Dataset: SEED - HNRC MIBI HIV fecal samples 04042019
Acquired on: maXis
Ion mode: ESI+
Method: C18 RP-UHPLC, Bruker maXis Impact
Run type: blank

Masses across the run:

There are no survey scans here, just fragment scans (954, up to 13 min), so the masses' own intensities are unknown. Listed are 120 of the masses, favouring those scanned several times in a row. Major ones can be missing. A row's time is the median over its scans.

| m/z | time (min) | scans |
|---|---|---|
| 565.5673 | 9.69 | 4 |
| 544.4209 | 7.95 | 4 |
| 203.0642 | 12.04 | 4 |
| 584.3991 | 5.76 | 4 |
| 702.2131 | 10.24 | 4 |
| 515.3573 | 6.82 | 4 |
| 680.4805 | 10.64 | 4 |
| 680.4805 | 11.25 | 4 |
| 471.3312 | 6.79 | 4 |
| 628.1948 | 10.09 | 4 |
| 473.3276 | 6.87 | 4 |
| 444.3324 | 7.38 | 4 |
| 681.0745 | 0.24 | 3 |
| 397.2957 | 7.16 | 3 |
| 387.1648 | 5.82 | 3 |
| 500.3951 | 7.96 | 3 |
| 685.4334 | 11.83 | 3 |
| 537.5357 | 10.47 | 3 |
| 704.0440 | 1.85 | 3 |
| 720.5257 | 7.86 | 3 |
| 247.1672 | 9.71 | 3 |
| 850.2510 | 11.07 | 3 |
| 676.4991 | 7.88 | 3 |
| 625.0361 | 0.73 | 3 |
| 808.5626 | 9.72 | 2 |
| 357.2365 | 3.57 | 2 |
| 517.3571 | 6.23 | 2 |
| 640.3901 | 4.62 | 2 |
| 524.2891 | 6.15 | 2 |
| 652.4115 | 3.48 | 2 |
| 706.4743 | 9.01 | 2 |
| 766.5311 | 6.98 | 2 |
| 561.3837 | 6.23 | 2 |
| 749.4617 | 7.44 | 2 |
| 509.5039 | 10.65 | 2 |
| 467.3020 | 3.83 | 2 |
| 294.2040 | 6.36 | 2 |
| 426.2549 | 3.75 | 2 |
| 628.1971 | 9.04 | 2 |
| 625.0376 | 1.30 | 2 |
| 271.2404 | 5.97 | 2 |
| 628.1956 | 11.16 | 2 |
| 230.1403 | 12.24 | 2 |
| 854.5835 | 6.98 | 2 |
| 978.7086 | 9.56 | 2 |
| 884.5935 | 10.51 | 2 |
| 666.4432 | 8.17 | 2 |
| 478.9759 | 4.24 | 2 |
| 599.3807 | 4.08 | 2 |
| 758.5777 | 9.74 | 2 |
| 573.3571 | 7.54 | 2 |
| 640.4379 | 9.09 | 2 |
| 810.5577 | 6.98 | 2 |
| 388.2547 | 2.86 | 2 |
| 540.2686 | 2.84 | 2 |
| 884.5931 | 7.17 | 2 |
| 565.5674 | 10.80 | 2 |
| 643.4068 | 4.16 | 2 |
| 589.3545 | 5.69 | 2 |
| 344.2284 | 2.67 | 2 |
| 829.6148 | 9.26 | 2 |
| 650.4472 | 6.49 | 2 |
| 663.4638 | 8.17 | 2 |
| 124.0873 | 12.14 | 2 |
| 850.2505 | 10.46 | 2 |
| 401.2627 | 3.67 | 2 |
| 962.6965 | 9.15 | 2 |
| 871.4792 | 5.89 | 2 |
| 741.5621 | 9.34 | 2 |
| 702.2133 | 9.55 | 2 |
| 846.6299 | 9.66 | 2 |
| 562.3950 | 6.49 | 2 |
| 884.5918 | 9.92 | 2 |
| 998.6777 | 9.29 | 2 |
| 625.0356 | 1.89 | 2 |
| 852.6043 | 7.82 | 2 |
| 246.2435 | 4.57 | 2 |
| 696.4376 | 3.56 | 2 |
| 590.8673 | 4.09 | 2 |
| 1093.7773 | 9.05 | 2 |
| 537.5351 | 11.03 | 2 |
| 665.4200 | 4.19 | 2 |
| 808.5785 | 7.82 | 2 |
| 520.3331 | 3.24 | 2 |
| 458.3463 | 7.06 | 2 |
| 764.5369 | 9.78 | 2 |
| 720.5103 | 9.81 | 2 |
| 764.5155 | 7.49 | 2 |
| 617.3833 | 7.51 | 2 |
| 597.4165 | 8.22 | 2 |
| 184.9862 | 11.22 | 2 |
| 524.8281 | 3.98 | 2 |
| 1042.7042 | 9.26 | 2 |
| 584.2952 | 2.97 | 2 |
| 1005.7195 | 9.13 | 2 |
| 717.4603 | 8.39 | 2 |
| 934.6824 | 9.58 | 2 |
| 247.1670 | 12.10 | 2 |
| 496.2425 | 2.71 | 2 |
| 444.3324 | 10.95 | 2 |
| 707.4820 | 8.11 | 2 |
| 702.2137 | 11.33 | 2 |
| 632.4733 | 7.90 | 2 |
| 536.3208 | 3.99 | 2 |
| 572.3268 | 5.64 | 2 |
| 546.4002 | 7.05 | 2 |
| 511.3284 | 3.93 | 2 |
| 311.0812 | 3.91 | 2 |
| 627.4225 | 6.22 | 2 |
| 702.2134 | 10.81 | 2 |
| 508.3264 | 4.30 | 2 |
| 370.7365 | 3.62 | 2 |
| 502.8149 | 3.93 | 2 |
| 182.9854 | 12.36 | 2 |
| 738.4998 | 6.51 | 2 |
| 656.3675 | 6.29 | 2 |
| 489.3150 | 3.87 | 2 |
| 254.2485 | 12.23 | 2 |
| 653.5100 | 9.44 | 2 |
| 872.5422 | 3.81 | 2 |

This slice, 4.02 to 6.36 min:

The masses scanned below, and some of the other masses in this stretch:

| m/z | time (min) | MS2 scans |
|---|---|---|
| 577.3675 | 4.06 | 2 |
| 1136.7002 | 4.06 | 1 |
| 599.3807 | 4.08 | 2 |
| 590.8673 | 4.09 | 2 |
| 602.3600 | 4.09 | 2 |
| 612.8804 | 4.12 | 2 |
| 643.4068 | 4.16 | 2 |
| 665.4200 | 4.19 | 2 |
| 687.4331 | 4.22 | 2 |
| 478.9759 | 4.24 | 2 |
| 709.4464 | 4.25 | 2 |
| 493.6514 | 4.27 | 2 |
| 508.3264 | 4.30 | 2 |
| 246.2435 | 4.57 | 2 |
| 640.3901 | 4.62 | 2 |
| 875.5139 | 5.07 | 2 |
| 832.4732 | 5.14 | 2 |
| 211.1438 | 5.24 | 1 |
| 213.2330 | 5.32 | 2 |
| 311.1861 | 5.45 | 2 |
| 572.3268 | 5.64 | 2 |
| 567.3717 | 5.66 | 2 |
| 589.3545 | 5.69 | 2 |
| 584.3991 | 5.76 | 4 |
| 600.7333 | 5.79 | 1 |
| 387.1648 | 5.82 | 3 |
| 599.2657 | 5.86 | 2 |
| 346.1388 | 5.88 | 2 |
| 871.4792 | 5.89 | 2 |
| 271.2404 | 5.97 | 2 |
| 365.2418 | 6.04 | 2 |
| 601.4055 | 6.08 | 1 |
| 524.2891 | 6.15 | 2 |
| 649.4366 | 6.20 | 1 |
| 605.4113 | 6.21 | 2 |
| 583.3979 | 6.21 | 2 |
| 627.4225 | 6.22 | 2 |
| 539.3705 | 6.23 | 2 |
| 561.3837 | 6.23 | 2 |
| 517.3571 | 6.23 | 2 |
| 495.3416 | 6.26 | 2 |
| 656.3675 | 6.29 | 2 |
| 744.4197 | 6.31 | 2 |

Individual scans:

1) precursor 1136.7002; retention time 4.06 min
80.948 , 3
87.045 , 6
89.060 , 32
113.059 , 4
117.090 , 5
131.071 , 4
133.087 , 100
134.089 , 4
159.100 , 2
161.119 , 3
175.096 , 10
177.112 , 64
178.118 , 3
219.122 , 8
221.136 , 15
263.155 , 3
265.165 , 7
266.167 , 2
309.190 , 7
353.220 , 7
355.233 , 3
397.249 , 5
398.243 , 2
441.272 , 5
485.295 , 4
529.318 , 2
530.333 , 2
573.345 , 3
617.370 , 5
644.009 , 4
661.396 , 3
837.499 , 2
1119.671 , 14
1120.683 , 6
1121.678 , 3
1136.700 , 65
Likely formula C50H102O26 ([M+NH4]+, ion C50H106NO26+).
Peaks: 87.045 C4H7O2+ | 89.060 C4H9O2+ | 117.090 C6H13O2+ | 219.122 C10H19O5+ | 265.165 C12H25O6+ | 309.190 C14H29O7+ | 441.272 C20H41O10+ | 1119.671 C50H103O26+ | 1136.700 precursor
Chance of each structure for C50H102O26 [M+NH4]+: OCCOCCOCCOCCOCCOCCOCCOCCOCCOCCOCCOCCOCCOCCOCCOCCOCCOCCOCCOCCOCCOCCOCCOCCOCCO (0.46) | other (0.54)

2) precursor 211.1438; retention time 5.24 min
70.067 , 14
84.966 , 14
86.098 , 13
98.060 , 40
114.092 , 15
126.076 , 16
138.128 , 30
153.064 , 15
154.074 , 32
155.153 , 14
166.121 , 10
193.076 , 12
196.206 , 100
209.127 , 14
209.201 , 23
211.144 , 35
The ion is C11H19N2O2+. Much of the strong signal is not assigned to this ion.

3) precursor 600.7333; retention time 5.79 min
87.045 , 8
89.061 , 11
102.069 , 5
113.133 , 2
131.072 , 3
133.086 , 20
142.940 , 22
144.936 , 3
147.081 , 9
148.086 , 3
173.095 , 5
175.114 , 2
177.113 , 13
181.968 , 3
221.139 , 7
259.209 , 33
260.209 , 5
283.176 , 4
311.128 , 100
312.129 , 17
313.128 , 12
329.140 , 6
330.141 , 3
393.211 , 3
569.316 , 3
Small ions: 89.061 C4H9O2+, 87.045 C4H7O2+.

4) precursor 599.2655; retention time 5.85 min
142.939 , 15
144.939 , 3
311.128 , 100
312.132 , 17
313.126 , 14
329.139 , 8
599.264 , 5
Best ion formula, uncertain: C34H37N4O6+. The selected precursor is its M+2 isotope peak.

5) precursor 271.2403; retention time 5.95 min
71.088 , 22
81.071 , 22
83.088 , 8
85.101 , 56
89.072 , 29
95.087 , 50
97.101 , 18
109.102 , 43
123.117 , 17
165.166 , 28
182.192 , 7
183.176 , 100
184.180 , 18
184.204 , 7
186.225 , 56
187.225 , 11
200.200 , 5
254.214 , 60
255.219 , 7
Formula candidates: C15H31N2O2+, score 0.62. If right, neutral C15H30N2O2, [M+H]+. If C15H31N2O2+: assigned ions: 254.214 C15H28NO2+, 200.200 C12H26NO+, 183.176 C12H23O+, 182.192 C12H24N+, 165.166 C12H21+, 123.117 C9H15+, 109.102 C8H13+, 97.101 C7H13+, 95.087 C7H11+, 89.072 C3H9N2O+, 85.101 C6H13+, 81.071 C6H9+. Mass differences fit NH3 to 254.214.

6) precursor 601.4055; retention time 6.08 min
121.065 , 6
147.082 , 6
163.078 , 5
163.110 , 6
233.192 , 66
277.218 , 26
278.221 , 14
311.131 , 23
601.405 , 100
Formula candidates: C34H58NaO7+, score 0.12.

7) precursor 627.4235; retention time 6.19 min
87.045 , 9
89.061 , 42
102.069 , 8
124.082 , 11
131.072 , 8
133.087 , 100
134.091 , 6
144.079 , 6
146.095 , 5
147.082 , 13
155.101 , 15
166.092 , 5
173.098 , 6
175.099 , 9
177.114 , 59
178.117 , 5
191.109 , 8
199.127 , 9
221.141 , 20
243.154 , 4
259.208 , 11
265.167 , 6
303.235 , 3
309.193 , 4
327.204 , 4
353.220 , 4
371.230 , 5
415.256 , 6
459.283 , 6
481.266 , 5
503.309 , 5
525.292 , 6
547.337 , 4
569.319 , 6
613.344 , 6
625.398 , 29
Small ions: 89.061 C4H9O2+, 87.045 C4H7O2+. Possible markers: 89.061 (polyethylene glycol unit).

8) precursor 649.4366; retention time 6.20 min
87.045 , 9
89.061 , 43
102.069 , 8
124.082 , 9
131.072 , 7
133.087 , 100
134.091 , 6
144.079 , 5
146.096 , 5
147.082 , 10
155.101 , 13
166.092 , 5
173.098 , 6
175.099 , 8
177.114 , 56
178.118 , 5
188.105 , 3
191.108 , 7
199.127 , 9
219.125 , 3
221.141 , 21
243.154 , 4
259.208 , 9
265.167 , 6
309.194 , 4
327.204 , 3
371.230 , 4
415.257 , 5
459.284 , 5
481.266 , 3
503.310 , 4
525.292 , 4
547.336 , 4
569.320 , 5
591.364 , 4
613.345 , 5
Small ions: 89.061 C4H9O2+, 87.045 C4H7O2+. Possible markers: 89.061 (polyethylene glycol unit).

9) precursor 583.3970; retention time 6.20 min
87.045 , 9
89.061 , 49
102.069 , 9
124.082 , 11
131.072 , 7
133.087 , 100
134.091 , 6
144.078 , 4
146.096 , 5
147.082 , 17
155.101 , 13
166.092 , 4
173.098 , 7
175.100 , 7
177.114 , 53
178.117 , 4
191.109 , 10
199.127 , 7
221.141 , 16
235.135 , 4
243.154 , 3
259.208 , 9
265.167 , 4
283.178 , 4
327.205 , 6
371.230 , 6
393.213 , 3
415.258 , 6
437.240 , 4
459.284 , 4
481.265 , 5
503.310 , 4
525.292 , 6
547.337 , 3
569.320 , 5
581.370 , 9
Small ions: 89.061 C4H9O2+, 87.045 C4H7O2+. Possible markers: 89.061 (polyethylene glycol unit).

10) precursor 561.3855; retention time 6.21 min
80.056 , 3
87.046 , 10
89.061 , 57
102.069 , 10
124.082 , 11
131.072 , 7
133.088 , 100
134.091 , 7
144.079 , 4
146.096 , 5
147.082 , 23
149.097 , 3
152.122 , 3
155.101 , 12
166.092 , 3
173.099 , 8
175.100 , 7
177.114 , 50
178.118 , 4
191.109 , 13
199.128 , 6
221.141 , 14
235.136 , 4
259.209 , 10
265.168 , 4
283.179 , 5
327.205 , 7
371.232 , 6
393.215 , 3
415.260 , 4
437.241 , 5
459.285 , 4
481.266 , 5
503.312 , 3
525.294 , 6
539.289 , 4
Small ions: 89.061 C4H9O2+, 87.046 C4H7O2+. Possible markers: 89.061 (polyethylene glycol unit).

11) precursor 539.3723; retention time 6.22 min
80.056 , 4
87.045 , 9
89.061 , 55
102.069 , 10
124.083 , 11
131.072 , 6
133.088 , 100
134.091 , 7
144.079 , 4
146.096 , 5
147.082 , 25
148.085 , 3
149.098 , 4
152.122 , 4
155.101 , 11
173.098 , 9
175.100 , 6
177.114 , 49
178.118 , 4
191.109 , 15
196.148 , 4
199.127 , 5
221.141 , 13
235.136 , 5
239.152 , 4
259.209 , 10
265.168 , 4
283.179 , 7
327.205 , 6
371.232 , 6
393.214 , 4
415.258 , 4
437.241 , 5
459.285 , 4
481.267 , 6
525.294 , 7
Small ions: 89.061 C4H9O2+, 87.045 C4H7O2+. Possible markers: 89.061 (polyethylene glycol unit).

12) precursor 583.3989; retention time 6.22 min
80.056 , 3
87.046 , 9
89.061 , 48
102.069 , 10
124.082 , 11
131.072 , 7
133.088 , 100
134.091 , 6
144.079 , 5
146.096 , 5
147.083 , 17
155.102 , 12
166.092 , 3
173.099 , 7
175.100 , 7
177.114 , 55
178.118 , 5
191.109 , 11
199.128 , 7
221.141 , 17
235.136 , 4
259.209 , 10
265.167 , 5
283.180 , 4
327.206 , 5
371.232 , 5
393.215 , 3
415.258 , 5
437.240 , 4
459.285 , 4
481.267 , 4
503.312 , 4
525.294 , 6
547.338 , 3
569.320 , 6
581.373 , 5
Small ions: 89.061 C4H9O2+, 87.046 C4H7O2+. Possible markers: 89.061 (polyethylene glycol unit).

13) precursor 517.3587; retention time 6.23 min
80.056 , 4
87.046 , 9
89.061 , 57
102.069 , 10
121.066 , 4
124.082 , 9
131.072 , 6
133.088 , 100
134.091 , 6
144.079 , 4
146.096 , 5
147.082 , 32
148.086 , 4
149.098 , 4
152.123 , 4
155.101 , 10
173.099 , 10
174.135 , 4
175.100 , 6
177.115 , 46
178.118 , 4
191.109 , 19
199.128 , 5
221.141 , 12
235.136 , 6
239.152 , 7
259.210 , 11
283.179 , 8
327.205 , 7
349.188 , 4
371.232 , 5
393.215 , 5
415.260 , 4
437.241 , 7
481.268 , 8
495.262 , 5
Small ions: 89.061 C4H9O2+, 87.046 C4H7O2+. Possible markers: 89.061 (polyethylene glycol unit).

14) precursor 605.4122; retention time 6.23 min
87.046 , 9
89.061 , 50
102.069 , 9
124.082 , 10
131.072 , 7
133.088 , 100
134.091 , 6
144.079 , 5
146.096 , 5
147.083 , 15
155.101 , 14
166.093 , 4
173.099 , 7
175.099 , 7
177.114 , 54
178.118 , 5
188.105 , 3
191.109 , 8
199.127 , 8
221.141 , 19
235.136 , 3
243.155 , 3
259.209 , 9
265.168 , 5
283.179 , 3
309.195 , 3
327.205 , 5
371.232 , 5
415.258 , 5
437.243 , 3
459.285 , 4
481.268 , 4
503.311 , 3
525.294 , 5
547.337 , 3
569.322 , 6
Small ions: 89.061 C4H9O2+, 87.046 C4H7O2+. Possible markers: 89.061 (polyethylene glycol unit).

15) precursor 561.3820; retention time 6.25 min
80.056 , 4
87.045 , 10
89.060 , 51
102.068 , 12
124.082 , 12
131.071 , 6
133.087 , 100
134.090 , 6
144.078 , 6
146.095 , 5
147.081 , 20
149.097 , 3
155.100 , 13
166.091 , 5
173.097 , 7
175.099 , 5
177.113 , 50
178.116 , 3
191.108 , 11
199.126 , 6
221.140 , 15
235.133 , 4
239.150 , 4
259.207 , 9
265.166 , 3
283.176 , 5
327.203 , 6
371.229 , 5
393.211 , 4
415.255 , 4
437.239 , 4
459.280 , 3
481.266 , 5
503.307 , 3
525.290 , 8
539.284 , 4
Small ions: 89.060 C4H9O2+, 87.045 C4H7O2+. Possible markers: 89.060 (polyethylene glycol unit).

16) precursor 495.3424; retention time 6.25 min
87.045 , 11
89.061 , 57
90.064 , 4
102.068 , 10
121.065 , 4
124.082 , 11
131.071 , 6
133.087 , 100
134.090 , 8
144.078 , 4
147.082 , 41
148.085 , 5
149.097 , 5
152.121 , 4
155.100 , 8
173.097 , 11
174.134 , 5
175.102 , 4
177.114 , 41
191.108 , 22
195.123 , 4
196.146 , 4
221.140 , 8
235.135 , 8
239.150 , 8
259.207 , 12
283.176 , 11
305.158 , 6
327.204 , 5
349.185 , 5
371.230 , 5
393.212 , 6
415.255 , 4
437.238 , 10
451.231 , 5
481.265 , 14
Formula candidates: C25H52O7P+, score 0.26. Small ions: 174.134 C6H16N5O+, 89.061 C4H9O2+, 87.045 C4H7O2+. Possible markers: 89.061 (polyethylene glycol unit).

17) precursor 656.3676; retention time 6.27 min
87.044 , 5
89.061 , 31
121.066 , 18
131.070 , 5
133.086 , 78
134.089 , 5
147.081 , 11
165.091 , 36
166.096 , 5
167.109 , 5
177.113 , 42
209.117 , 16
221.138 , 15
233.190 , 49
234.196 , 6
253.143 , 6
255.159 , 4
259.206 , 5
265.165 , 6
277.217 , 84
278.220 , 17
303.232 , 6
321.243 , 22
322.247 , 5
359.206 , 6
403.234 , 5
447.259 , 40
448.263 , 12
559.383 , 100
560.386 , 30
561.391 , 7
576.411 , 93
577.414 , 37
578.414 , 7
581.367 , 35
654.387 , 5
Best ion formula, uncertain: C30H58NO12S+.
Peaks: 87.044 C4H7O2+ | 89.061 C4H9O2+ | 121.066 C8H9O+ | 209.117 C12H17O3+ | 233.190 C16H25O+ | 253.143 C14H21O4+ | 255.159 C14H23O4+ | 259.206 C18H27O+ | 265.165 C12H25O6+ | 277.217 C18H29O2+ | 303.232 C20H31O2+ | 321.243 C20H33O3+ | 403.234 C20H35O8+ | 447.259 C22H39O9+ | 559.383 C30H55O9+ | 576.411 C30H58NO9+

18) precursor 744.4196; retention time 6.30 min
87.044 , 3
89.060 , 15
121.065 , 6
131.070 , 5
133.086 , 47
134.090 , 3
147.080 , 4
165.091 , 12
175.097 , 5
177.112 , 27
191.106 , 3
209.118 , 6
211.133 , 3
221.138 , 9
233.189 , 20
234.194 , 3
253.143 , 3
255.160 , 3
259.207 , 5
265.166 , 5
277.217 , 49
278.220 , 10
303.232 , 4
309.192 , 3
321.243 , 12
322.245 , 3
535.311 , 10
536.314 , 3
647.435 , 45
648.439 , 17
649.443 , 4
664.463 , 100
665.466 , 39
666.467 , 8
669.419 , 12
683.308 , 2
Best ion formula, uncertain: C34H66NO14S+.
Peaks: 89.060 C4H9O2+ | 121.065 C8H9O+ | 209.118 C12H17O3+ | 233.189 C16H25O+ | 259.207 C18H27O+ | 265.166 C12H25O6+ | 277.217 C18H29O2+ | 321.243 C20H33O3+ | 535.311 C26H47O11+ | 647.435 C34H63O11+ | 664.463 C34H66NO11+

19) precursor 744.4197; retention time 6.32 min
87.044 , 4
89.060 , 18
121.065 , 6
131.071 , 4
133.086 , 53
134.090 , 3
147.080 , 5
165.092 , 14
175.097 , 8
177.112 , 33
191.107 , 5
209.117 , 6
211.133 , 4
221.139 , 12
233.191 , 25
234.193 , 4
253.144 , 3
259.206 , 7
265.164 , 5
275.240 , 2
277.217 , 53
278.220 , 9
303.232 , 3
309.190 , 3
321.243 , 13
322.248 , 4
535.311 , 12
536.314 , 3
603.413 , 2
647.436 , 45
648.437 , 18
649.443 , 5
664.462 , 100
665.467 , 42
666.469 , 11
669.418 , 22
Best ion formula, uncertain: C34H66NO14S+.
Peaks: 89.060 C4H9O2+ | 121.065 C8H9O+ | 191.107 C12H15O2+ | 209.117 C12H17O3+ | 211.133 C12H19O3+ | 233.191 C16H25O+ | 259.206 C18H27O+ | 277.217 C18H29O2+ | 321.243 C20H33O3+ | 535.311 C26H47O11+ | 647.436 C34H63O11+ | 664.462 C34H66NO11+

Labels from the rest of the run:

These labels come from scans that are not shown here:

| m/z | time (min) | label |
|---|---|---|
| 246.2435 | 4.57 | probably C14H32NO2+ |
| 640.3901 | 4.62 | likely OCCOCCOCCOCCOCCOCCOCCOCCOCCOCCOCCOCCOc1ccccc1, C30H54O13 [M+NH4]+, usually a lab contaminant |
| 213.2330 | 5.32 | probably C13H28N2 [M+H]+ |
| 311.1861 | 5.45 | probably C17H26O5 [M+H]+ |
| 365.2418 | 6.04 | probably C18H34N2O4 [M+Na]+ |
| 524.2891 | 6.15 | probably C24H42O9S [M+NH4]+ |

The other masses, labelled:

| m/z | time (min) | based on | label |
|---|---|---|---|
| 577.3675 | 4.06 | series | likely an ethoxylated polymer, in a series with steps of C2H4O |
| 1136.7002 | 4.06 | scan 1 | probably C50H102O26 [M+NH4]+ |
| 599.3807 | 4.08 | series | likely an ethoxylated polymer, in a series with steps of C2H4O |
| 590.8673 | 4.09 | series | likely an ethoxylated polymer, in a series with steps of C2H4O |
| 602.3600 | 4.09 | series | likely an ethoxylated polymer, in a series with steps of C2H4O |
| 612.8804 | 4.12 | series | likely an ethoxylated polymer, in a series with steps of C2H4O |
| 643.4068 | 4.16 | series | likely an ethoxylated polymer, in a series with steps of C2H4O |
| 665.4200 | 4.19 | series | likely an ethoxylated polymer, in a series with steps of C2H4O |
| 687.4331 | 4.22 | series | likely an ethoxylated polymer, in a series with steps of C2H4O |
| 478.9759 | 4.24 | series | likely an ethoxylated polymer, in a series with steps of C2H4O |
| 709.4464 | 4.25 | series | likely an ethoxylated polymer, in a series with steps of C2H4O |
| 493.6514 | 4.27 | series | likely an ethoxylated polymer, in a series with steps of C2H4O |
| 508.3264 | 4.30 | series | likely an ethoxylated polymer, in a series with steps of C2H4O |
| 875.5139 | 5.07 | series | likely an ethoxylated polymer, in a series with steps of C2H4O |
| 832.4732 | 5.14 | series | likely an ethoxylated polymer, in a series with steps of C2H4O |
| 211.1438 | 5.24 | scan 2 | probably C11H19N2O2+ (the spectrum may be mixed) |
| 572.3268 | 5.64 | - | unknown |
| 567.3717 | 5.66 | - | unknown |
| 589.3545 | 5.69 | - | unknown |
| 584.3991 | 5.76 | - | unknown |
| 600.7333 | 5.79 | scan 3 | unknown |
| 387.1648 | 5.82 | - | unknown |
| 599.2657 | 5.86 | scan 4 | perhaps an isotope peak of C34H37N4O6+ |
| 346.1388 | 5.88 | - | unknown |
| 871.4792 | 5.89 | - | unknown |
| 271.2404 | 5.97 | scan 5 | unknown |
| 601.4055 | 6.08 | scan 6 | unknown |
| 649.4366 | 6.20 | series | likely an ethoxylated polymer, in a series with steps of C2H4O |
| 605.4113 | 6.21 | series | likely an ethoxylated polymer, in a series with steps of C2H4O |
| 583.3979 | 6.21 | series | likely an ethoxylated polymer, in a series with steps of C2H4O |
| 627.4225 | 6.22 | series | likely an ethoxylated polymer, in a series with steps of C2H4O |
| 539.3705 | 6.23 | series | likely an ethoxylated polymer, in a series with steps of C2H4O |
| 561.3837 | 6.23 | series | likely an ethoxylated polymer, in a series with steps of C2H4O |
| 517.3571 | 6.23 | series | likely an ethoxylated polymer, in a series with steps of C2H4O |
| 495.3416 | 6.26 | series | likely an ethoxylated polymer, in a series with steps of C2H4O |
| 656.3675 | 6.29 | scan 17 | tentatively C30H58NO12S+ |
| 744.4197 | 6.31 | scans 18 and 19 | tentatively C34H66NO14S+ |